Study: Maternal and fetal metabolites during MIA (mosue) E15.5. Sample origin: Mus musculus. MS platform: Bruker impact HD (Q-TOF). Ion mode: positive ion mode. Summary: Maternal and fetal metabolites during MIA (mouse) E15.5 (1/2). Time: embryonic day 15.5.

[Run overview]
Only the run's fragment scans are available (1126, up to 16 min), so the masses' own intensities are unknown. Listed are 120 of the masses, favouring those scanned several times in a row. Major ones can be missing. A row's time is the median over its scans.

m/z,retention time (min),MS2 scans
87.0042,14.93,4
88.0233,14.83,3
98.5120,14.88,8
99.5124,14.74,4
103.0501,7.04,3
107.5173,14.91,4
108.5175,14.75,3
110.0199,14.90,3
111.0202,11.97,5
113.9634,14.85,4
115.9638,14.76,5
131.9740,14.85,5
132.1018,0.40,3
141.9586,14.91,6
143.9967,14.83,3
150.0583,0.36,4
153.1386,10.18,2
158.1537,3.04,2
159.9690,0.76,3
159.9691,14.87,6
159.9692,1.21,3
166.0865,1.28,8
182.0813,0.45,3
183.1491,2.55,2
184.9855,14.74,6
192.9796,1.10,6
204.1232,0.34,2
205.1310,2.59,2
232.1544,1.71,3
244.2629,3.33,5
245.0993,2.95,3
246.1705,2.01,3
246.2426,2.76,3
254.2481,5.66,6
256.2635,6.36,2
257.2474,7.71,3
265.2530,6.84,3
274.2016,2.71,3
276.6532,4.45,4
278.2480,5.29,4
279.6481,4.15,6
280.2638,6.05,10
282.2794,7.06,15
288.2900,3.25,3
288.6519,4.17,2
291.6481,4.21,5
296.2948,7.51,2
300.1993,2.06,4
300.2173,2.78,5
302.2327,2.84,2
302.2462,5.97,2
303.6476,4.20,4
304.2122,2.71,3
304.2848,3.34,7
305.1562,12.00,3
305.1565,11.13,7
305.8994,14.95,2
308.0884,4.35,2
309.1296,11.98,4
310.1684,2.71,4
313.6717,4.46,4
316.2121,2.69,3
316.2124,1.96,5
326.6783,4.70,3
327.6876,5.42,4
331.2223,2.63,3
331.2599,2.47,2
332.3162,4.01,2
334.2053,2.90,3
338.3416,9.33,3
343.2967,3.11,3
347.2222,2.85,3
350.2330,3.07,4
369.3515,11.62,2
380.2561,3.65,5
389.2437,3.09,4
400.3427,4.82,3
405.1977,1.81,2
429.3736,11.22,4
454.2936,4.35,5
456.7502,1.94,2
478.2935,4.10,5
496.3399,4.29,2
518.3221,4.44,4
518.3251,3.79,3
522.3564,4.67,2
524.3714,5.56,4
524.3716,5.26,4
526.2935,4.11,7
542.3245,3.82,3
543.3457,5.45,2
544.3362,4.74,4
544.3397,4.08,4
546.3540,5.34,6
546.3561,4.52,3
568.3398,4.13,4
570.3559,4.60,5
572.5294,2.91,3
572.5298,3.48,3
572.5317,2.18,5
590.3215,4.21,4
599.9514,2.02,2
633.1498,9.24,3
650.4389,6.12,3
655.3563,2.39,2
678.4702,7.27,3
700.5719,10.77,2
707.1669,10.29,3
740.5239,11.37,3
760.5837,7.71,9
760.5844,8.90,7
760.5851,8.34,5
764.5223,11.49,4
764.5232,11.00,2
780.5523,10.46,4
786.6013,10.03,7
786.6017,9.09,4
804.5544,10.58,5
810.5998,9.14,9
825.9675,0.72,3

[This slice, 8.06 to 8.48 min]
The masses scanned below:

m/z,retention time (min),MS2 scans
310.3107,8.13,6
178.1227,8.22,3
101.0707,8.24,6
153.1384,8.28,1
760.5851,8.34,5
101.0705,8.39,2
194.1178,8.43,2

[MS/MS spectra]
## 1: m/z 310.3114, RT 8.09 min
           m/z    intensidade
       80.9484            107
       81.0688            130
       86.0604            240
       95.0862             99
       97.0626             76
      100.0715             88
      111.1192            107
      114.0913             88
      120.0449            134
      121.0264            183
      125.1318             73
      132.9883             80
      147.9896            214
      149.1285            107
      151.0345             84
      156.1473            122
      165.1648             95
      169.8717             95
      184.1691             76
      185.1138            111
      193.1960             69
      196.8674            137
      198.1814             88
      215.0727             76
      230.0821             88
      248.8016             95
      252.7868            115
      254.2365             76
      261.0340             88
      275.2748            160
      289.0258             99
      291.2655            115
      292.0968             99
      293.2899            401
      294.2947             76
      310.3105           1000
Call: Tentative composition C20H40NO+. This scan alone may not settle the call.

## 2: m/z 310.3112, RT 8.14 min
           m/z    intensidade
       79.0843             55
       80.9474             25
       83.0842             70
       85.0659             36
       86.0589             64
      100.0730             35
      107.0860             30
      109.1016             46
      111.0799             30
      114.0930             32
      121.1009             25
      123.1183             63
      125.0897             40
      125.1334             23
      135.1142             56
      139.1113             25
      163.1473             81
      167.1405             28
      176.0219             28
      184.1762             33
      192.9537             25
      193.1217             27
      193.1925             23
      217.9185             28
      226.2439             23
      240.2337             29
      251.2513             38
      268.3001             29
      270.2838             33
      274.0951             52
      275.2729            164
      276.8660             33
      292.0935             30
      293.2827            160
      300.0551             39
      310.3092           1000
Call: Likely the lipid FA 20:1 amide (C20H39NO, [M+H]+).

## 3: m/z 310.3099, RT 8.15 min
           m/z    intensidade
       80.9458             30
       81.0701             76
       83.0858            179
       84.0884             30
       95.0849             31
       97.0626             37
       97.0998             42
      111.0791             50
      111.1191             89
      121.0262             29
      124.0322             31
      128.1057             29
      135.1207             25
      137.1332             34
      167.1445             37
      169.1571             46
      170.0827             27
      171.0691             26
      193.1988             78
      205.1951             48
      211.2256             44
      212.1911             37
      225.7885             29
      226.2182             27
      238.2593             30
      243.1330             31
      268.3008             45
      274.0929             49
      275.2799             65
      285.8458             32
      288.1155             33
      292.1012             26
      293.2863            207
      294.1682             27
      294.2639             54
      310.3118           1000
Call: Small ions: 97.0998 C7H13+, 95.0849 C7H11+, 83.0858 C6H11+, 81.0701 C6H9+.

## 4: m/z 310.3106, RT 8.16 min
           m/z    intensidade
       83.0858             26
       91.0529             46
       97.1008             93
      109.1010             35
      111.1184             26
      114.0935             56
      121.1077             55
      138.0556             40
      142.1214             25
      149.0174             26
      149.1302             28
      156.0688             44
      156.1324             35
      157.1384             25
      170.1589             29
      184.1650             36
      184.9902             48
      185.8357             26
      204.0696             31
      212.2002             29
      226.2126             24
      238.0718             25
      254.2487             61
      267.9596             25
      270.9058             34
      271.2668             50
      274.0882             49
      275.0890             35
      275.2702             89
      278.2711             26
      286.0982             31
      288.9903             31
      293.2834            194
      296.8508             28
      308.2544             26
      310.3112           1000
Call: Tentative composition C20H40NO+.

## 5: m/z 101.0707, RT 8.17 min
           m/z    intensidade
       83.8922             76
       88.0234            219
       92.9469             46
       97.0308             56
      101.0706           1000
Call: Tentative composition C4H9N2O+.

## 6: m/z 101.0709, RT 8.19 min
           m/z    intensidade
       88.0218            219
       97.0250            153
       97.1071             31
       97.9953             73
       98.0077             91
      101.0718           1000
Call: Tentative composition C4H9N2O+. This scan alone may not settle the call.

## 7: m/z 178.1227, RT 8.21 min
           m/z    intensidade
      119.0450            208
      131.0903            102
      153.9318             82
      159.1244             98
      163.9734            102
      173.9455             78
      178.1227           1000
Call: Tentative composition C11H16NO+. This scan alone may not settle the call.

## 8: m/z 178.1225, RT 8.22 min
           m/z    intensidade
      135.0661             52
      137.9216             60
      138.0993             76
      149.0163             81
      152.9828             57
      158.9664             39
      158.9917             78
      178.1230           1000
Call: Tentative composition C11H16NO+.

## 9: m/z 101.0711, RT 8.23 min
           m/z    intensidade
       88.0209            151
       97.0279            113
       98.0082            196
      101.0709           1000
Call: C4H9N2O+; most likely C4H8N2O as [M+H]+. No structure assigned.

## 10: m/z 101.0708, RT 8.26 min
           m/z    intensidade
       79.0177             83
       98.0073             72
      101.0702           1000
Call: Tentative composition C4H9N2O+. This scan alone may not settle the call.

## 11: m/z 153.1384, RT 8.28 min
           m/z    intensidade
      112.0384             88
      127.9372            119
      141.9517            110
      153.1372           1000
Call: Tentative composition C9H17N2+.

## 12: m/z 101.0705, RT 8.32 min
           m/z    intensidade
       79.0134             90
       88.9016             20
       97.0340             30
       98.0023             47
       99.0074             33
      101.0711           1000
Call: The ion is C4H9N2O+. This scan alone may not settle the call.

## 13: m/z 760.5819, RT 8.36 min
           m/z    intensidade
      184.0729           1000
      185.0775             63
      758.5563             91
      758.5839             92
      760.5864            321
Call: Lipid: PC 34:1 (C42H82NO8P, [M+H]+).
Assigned peaks: m/z 760.5864 C42H83NO8P+ precursor; m/z 184.0729 C5H15NO4P+

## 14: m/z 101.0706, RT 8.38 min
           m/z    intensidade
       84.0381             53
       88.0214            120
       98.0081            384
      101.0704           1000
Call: Tentative composition C4H9N2O+.

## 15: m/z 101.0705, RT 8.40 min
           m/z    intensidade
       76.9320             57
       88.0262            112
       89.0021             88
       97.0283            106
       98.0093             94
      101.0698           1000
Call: C4H9N2O+; most likely C4H8N2O as [M+H]+. No structure assigned.

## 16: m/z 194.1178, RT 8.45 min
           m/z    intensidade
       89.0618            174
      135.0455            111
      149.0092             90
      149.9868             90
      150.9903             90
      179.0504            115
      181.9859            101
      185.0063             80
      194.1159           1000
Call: The ion is C11H16NO2+. This scan alone may not settle the call.

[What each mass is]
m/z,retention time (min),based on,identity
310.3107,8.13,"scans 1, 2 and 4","likely FA 20:1 amide, C20H39NO [M+H]+"
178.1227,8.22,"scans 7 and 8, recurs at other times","tentatively C11H16NO+ (perhaps background, or a peak's tail)"
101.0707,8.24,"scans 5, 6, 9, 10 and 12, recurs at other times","probably C4H8N2O [M+H]+ (perhaps background, or a peak's tail)"
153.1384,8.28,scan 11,tentatively C9H17N2+
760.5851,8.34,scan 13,"PC 34:1, C42H82NO8P [M+H]+"
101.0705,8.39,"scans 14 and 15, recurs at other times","probably C4H8N2O [M+H]+ (perhaps background, or a peak's tail)"
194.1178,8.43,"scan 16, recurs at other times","probably C11H16NO2+ (perhaps background, or a peak's tail)"